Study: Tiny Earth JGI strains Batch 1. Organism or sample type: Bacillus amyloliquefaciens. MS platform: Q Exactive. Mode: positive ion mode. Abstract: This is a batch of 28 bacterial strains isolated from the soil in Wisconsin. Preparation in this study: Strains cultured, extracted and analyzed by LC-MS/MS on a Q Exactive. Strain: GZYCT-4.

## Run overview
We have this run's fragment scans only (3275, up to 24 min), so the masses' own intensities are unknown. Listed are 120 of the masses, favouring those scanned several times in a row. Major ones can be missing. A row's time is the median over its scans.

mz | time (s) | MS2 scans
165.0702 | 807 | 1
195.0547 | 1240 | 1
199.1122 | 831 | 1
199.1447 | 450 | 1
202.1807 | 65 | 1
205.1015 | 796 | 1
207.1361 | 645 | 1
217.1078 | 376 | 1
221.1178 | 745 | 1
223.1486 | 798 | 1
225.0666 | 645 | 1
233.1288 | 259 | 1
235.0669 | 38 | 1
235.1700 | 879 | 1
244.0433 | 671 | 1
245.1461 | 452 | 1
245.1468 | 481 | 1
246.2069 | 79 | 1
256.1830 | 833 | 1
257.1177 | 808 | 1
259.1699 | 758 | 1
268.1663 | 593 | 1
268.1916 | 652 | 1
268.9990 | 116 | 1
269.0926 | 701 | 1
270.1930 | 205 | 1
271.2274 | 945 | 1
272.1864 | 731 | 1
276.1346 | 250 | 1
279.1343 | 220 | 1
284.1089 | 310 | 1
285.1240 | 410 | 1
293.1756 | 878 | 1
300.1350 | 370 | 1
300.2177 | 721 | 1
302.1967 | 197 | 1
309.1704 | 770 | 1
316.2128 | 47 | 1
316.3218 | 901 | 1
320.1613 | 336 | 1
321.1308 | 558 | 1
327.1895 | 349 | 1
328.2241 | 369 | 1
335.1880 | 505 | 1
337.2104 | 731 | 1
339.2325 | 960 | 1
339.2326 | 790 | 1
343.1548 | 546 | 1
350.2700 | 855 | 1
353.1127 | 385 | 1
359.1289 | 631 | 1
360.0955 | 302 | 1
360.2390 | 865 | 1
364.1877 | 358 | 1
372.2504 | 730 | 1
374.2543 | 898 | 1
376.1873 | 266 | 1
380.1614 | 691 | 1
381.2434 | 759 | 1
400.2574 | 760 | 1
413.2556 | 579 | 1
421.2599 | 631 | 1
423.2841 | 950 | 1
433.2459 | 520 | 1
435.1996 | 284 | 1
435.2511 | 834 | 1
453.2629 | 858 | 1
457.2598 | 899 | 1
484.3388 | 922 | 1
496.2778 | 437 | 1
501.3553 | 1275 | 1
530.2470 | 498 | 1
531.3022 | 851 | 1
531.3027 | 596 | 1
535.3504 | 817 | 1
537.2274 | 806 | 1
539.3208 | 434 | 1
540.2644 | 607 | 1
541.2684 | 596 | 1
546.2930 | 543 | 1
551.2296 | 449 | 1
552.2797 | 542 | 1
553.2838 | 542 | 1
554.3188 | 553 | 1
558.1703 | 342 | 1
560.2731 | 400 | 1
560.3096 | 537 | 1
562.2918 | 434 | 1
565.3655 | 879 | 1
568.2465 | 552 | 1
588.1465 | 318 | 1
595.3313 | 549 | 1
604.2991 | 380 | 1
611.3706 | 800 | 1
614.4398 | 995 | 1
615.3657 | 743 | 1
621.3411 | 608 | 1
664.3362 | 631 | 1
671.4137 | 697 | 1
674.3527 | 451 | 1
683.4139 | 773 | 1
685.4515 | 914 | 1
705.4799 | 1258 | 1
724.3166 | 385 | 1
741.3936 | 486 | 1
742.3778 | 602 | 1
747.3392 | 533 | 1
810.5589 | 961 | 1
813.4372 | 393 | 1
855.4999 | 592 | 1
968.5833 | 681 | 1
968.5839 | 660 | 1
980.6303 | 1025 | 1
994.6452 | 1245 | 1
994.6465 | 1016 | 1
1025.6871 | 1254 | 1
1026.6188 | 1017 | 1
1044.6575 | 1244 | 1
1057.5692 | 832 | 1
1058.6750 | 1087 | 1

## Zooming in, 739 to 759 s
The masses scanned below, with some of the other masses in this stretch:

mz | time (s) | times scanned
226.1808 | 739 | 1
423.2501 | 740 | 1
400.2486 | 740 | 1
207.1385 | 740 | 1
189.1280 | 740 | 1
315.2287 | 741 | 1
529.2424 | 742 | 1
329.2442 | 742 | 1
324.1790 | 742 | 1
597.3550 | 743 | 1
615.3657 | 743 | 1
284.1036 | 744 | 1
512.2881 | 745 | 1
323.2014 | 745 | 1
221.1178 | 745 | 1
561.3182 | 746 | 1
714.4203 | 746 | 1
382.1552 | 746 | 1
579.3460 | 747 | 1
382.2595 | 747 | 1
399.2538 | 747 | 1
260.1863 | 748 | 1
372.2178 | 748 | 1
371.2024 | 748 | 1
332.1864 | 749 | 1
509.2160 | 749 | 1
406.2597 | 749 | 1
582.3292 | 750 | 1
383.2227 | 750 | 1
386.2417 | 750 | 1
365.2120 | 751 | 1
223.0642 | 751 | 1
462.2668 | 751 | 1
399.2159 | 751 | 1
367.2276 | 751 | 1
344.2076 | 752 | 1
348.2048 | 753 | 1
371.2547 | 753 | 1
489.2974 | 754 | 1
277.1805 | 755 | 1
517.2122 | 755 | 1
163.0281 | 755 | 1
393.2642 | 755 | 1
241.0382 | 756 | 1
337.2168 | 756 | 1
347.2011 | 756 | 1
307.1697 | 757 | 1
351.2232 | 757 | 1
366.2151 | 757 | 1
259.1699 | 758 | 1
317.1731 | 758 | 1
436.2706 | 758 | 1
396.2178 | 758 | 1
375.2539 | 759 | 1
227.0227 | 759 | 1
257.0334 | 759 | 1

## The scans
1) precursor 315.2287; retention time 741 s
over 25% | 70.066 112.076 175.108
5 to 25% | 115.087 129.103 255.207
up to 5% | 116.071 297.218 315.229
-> C16H31N2O4+; most likely C16H30N2O4 as [M+H]+. No structure assigned. (p = 0.97). Likely class: Carboxylic acids and derivatives.
Possible structures for C16H30N2O4 [M+H]+ (probability):
- CCCCCCCCC(=O)NC(CCCNC(C)=O)C(=O)O (in silico): 0.07
- CCCCCCCCC(=O)NCCCC(NC(C)=O)C(=O)O (in silico): 0.05
- none of these: 0.88
Annotated peaks:
- 315.229 = precursor
- 255.207 = C14H27N2O2+ (loss of C2H4O2)
- 175.108 = C7H15N2O3+
- 129.103 = C6H13N2O+
- 116.071 = C5H10NO2+
- 115.087 = C5H11N2O+
- 112.076 = C6H10NO+
- 70.066 = C4H8N+

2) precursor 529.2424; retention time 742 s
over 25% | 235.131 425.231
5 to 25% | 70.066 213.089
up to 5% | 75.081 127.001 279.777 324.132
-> Best ion formula, uncertain: C27H38NaO9+. (p = 0.60).
Annotated peaks:
- 425.231 = C24H34NaO5+
- 235.131 = C12H20NaO3+
- 213.089 = C12H14NaO2+

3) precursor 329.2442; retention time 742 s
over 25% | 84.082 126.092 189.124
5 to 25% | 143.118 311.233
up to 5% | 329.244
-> C17H33N2O4+; most likely C17H32N2O4 as [M+H]+. No structure assigned. (p = 1.00). Likely class: Carboxylic acids and derivatives.
Annotated peaks:
- 329.244 = precursor
- 311.233 = C17H31N2O3+ (loss of H2O)
- 189.124 = C8H17N2O3+
- 143.118 = C7H15N2O+
- 126.092 = C7H12NO+
- 84.082 = C5H10N+

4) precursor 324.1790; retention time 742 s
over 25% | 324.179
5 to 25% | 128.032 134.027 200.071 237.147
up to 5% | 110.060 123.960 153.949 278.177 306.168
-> Mass differences fit H2O to 306.168. Fragments with one fitting formula: 110.060 C6H8NO+. No confident formula. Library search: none.

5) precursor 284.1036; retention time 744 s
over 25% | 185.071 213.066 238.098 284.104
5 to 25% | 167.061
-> C15H14N3O3+; most likely C15H13N3O3 as [M+H]+. No structure assigned. (p = 1.00).
Possible structures for C15H13N3O3 [M+H]+ (probability):
- 2-(9H-pyrido[3,4-b]indole-3-carbonylamino)propanoic acid, CC(NC(=O)c1cc2c(cn1)[nH]c1ccccc12)C(=O)O: 0.29
- CC(NC(=O)c1nccc2c1[nH]c1ccccc12)C(=O)O (in silico): 0.15
- none of these: 0.56
Annotated peaks:
- 284.104 = precursor
- 238.098 = C14H12N3O+ (loss of CH2O2)
- 213.066 = C12H9N2O2+ (loss of C3H5NO)
- 185.071 = C11H9N2O+ (loss of C4H5NO2)
- 167.061 = C11H7N2+

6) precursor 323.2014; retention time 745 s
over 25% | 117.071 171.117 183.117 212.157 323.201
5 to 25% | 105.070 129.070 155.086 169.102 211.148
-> Composition C22H27O2+; not identified further. (p = 1.00).
Annotated peaks:
- 323.201 = precursor
- 212.157 = C16H20+•
- 211.148 = C16H19+
- 183.117 = C14H15+
- 171.117 = C13H15+
- 169.102 = C13H13+
- 155.086 = C12H11+
- 129.070 = C10H9+
- 117.071 = C9H9+
- 105.070 = C8H9+

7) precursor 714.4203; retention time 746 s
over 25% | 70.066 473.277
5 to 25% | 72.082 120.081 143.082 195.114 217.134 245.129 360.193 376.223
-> C36H56N7O8+; most likely C36H55N7O8 as [M+H]+. No structure assigned. (p = 0.97).
Annotated peaks:
- 473.277 = C25H37N4O5+
- 360.193 = C19H26N3O4+
- 245.129 = C14H17N2O2+
- 217.134 = C13H17N2O+
- 195.114 = C10H15N2O2+
- 143.082 = C6H11N2O2+
- 120.081 = C8H10N+
- 72.082 = C4H10N+
- 70.066 = C4H8N+

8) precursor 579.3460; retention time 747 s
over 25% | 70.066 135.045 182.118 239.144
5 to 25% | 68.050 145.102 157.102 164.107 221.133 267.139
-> Best ion formula, uncertain: C34H47N2O6+. (p = 0.81).
Annotated peaks:
- 267.139 = C18H19O2+
- 239.144 = C17H19O+
- 221.133 = C17H17+
- 182.118 = C10H16NO2+
- 164.107 = C10H14NO+
- 157.102 = C12H13+
- 145.102 = C11H13+
- 135.045 = C8H7O2+
- 70.066 = C4H8N+
- 68.050 = C4H6N+

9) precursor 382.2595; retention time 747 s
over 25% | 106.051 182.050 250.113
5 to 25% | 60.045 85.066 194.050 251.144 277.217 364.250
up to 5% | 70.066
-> Mass differences fit H2O to 364.250. Fragments with one fitting formula: 106.051 C3H8NO3+, 85.066 C5H9O+. No confident formula. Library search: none.

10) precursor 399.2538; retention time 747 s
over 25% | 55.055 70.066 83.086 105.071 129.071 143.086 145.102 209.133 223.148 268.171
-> Fragments with one fitting formula: 145.102 C11H13+, 143.086 C11H11+, 129.071 C10H9+, 105.071 C8H9+. No confident formula. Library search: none.

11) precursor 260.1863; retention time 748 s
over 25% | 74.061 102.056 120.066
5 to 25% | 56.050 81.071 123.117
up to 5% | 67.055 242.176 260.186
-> Composition C13H26NO4+; not identified further. (p = 1.00).
Annotated peaks:
- 260.186 = precursor
- 123.117 = C9H15+
- 120.066 = C4H10NO3+
- 102.056 = C4H8NO2+
- 81.071 = C6H9+
- 74.061 = C3H8NO+
- 56.050 = C3H6N+

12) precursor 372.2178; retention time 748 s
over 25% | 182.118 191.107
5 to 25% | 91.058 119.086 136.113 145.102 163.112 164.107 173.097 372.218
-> Composition C22H30NO4+; not identified further. (p = 0.95).
Annotated peaks:
- 372.218 = precursor
- 191.107 = C12H15O2+
- 182.118 = C10H16NO2+
- 173.097 = C12H13O+
- 164.107 = C10H14NO+
- 163.112 = C11H15O+
- 145.102 = C11H13+
- 136.113 = C9H14N+
- 119.086 = C9H11+

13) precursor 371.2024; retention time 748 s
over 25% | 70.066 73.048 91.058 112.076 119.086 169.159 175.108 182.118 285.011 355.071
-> Reads as metal adduct ion. A better scan would help confirm this. (p = 0.93)

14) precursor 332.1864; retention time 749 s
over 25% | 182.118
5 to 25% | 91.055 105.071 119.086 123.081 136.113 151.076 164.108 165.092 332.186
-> Composition C19H26NO4+; not identified further. (p = 1.00).
Annotated peaks:
- 332.186 = precursor
- 182.118 = C10H16NO2+
- 165.092 = C10H13O2+
- 164.108 = C10H14NO+
- 151.076 = C9H11O2+
- 136.113 = C9H14N+
- 123.081 = C8H11O+
- 119.086 = C9H11+
- 105.071 = C8H9+
- 91.055 = C7H7+

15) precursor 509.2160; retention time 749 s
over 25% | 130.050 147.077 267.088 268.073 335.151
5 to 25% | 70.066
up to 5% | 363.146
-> Best ion formula, uncertain: C25H29N6O6+. (p = 0.66).
Possible structures for C25H28N6O6 [M+H]+ (probability):
- CCC(C)C(NC(=O)c1cccc2nc3c(C(N)=O)cccc3nc12)C(=O)NC(CCC(N)=O)C(=O)O (in silico): 0.20
- none of these: 0.80
Annotated peaks:
- 363.146 = C20H19N4O3+
- 268.073 = C14H10N3O3+
- 267.088 = C14H11N4O2+
- 147.077 = C5H11N2O3+
- 130.050 = C5H8NO3+
- 70.066 = C4H8N+

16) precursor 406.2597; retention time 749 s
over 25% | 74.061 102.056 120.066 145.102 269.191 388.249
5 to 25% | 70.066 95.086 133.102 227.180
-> Composition C23H36NO5+; not identified further. (p = 0.92).
Annotated peaks:
- 388.249 = C23H34NO4+ (loss of H2O)
- 269.191 = C19H25O+
- 227.180 = C17H23+
- 145.102 = C11H13+
- 133.102 = C10H13+
- 120.066 = C4H10NO3+
- 102.056 = C4H8NO2+
- 95.086 = C7H11+
- 74.061 = C3H8NO+
- 70.066 = C4H8N+

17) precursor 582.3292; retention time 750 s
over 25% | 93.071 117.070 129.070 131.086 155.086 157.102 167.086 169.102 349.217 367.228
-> Best ion formula, uncertain: C30H48NO10+. (p = 0.83).
Annotated peaks:
- 169.102 = C13H13+
- 167.086 = C13H11+
- 157.102 = C12H13+
- 155.086 = C12H11+
- 131.086 = C10H11+
- 129.070 = C10H9+
- 117.070 = C9H9+
- 93.071 = C7H9+

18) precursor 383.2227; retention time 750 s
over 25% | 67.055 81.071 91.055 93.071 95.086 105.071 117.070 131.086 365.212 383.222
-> Composition C24H31O4+; not identified further. (p = 1.00).
Annotated peaks:
- 383.222 = precursor
- 365.212 = C24H29O3+ (loss of H2O)
- 131.086 = C10H11+
- 117.070 = C9H9+
- 105.071 = C8H9+
- 95.086 = C7H11+
- 93.071 = C7H9+
- 91.055 = C7H7+
- 81.071 = C6H9+
- 67.055 = C5H7+

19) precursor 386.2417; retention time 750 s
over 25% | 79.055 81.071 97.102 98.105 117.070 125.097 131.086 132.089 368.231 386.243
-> Mass differences fit H2O to 368.231. Fragments with one fitting formula: 131.086 C10H11+, 125.097 C8H13O+, 117.070 C9H9+, 97.102 C7H13+. No confident formula. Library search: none.

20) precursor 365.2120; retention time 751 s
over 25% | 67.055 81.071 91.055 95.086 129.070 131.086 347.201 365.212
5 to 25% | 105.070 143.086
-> Composition C24H29O3+; not identified further. (p = 1.00).
Annotated peaks:
- 365.212 = precursor
- 347.201 = C24H27O2+ (loss of H2O)
- 143.086 = C11H11+
- 131.086 = C10H11+
- 129.070 = C10H9+
- 105.070 = C8H9+
- 95.086 = C7H11+
- 91.055 = C7H7+
- 81.071 = C6H9+
- 67.055 = C5H7+

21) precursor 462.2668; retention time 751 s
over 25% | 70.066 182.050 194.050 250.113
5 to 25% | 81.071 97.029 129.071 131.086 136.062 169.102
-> Fragments with one fitting formula: 169.102 C13H13+, 136.062 C5H6N5+, 131.086 C10H11+, 129.071 C10H9+, 97.029 C5H5O2+, 81.071 C6H9+. No confident formula. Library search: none.

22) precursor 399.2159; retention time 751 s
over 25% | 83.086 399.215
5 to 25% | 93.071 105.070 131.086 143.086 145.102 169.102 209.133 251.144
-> Fragments with one fitting formula: 169.102 C13H13+, 145.102 C11H13+, 143.086 C11H11+, 131.086 C10H11+, 105.070 C8H9+, 93.071 C7H9+. No confident formula. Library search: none.

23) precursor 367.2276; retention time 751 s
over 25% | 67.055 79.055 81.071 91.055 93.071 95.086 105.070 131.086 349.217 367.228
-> Composition C24H31O3+; not identified further. (p = 1.00).
Annotated peaks:
- 367.228 = precursor
- 349.217 = C24H29O2+ (loss of H2O)
- 131.086 = C10H11+
- 105.070 = C8H9+
- 95.086 = C7H11+
- 93.071 = C7H9+
- 91.055 = C7H7+
- 81.071 = C6H9+
- 79.055 = C6H7+
- 67.055 = C5H7+

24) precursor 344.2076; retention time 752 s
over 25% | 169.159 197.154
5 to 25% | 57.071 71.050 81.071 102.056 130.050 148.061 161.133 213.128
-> C17H30NO6+; most likely C17H29NO6 as [M+H]+. No structure assigned. (p = 0.99). Likely class: Carboxylic acids and derivatives.
Possible structures for C17H29NO6 [M+H]+ (probability):
- CCCCCCCC(=O)CCCC(=O)NC(CCC(=O)O)C(=O)O (in silico): 0.23
- none of these: 0.77
Annotated peaks:
- 213.128 = C15H17O+
- 197.154 = C12H21O2+
- 169.159 = C11H21O+
- 161.133 = C12H17+
- 148.061 = C5H10NO4+
- 130.050 = C5H8NO3+
- 102.056 = C4H8NO2+
- 81.071 = C6H9+
- 71.050 = C4H7O+
- 57.071 = C4H9+

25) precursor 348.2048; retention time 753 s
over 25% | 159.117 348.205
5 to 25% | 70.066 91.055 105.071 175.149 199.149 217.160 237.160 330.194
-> Mass differences fit H2O to 330.194. Fragments with one fitting formula: 159.117 C12H15+, 105.071 C8H9+, 91.055 C7H7+. Commonly read as 91.055 (benzyl or tropylium), though other structures fit. No confident formula. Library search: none.

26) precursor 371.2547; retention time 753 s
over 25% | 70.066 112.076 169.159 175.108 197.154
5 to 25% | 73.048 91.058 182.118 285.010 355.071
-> Best ion formula, uncertain: C19H35N2O5+. (p = 0.69).
Annotated peaks:
- 197.154 = C12H21O2+
- 182.118 = C10H16NO2+
- 175.108 = C7H15N2O3+
- 169.159 = C11H21O+
- 112.076 = C6H10NO+
- 70.066 = C4H8N+

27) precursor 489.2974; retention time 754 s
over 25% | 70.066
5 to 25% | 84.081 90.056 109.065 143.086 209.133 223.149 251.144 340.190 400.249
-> Fragments with one fitting formula: 143.086 C11H11+, 109.065 C7H9O+, 90.056 C3H8NO2+, 84.081 C5H10N+. No confident formula. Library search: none.

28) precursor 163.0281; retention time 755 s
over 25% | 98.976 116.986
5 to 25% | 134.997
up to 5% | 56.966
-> Reads as inorganic or metal-containing ion. (p = 0.80)

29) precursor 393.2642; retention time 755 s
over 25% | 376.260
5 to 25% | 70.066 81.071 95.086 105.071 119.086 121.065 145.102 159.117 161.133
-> Best ion formula, uncertain: C23H37O5+.

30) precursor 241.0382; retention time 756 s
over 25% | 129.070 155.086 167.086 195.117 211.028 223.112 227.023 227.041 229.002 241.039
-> Mass differences fit CH2O to 211.028. No confident formula. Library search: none.

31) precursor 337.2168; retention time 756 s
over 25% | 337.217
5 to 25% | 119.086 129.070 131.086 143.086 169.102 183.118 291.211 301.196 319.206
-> Composition C23H29O2+; not identified further. (p = 1.00).
Annotated peaks:
- 337.217 = precursor
- 319.206 = C23H27O+ (loss of H2O)
- 301.196 = C23H25+ (loss of 2 H2O)
- 291.211 = C22H27+ (loss of CH2O2)
- 183.118 = C14H15+
- 169.102 = C13H13+
- 143.086 = C11H11+
- 131.086 = C10H11+
- 129.070 = C10H9+
- 119.086 = C9H11+

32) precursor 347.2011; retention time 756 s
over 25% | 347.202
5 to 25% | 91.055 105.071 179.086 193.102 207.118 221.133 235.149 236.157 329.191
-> Composition C24H27O2+; not identified further. (p = 0.98).
Annotated peaks:
- 347.202 = precursor
- 329.191 = C24H25O+ (loss of H2O)
- 236.157 = C18H20+•
- 235.149 = C18H19+
- 221.133 = C17H17+
- 207.118 = C16H15+
- 193.102 = C15H13+
- 179.086 = C14H11+
- 105.071 = C8H9+
- 91.055 = C7H7+

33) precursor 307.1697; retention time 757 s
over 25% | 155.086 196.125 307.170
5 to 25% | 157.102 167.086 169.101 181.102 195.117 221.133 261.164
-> Composition C21H23O2+; not identified further. (p = 1.00).
Annotated peaks:
- 307.170 = precursor
- 261.164 = C20H21+ (loss of CH2O2)
- 221.133 = C17H17+ (loss of C4H6O2)
- 196.125 = C15H16+•
- 195.117 = C15H15+
- 181.102 = C14H13+
- 169.101 = C13H13+
- 167.086 = C13H11+
- 157.102 = C12H13+
- 155.086 = C12H11+

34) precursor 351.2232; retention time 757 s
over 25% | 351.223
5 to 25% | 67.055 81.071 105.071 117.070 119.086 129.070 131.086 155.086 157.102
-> Fragments with one fitting formula: 131.086 C10H11+, 129.070 C10H9+, 119.086 C9H11+, 117.070 C9H9+, 105.071 C8H9+, 81.071 C6H9+. No confident formula. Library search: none.

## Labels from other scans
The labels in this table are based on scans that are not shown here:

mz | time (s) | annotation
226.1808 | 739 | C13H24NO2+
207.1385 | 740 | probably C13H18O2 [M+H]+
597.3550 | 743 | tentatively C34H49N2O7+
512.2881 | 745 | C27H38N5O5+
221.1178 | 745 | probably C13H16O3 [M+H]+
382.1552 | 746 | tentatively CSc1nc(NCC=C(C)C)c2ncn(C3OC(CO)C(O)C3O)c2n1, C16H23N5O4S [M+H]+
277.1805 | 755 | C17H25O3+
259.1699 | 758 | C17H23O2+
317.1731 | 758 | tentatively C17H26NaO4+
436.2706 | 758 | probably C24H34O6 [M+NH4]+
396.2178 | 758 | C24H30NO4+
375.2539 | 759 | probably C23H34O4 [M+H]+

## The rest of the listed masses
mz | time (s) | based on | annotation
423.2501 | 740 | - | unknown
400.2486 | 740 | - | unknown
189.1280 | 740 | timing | probably [M+H-H2O]+ of the molecule that gives 207.1385 (C13H18O2)
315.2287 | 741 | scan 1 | probably C16H30N2O4 [M+H]+
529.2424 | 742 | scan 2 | tentatively C27H38NaO9+
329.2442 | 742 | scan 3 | probably C17H32N2O4 [M+H]+
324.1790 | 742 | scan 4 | unknown
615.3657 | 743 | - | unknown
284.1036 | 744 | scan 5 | probably C15H13N3O3 [M+H]+
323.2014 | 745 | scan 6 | C22H27O2+
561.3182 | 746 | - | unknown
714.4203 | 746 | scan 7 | probably C36H55N7O8 [M+H]+
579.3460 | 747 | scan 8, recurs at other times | tentatively C34H47N2O6+ (perhaps background, or a peak's tail)
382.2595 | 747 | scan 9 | unknown
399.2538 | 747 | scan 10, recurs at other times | unknown (perhaps background, or a peak's tail)
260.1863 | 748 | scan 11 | C13H26NO4+
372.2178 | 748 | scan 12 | C22H30NO4+
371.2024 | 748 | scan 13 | probably a metal adduct ion
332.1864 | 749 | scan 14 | C19H26NO4+
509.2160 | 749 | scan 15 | tentatively C25H29N6O6+
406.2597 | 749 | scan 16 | C23H36NO5+
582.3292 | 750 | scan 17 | tentatively C30H48NO10+
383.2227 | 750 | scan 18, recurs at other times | C24H31O4+ (perhaps background, or a peak's tail)
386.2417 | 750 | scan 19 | unknown
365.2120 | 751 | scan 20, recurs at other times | C24H29O3+ (perhaps background, or a peak's tail)
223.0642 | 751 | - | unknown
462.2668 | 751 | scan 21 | unknown
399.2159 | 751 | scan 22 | unknown
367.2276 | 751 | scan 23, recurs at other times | C24H31O3+ (perhaps background, or a peak's tail)
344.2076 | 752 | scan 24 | probably C17H29NO6 [M+H]+
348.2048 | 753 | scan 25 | unknown
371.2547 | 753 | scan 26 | tentatively C19H35N2O5+
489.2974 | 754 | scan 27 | unknown
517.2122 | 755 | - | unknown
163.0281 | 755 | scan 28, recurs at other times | probably an inorganic or metal-containing ion (perhaps background, or a peak's tail)
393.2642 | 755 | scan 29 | tentatively C23H37O5+
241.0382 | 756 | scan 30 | unknown
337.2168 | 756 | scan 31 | C23H29O2+
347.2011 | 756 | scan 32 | C24H27O2+
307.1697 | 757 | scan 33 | C21H23O2+
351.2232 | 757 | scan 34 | unknown
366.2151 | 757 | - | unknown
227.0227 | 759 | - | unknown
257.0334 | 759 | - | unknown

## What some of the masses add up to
- At 740 s, 2 masses probably come from one molecule, C13H18O2: 207.1385 [M+H]+ and 189.1280 [M+H-H2O]+.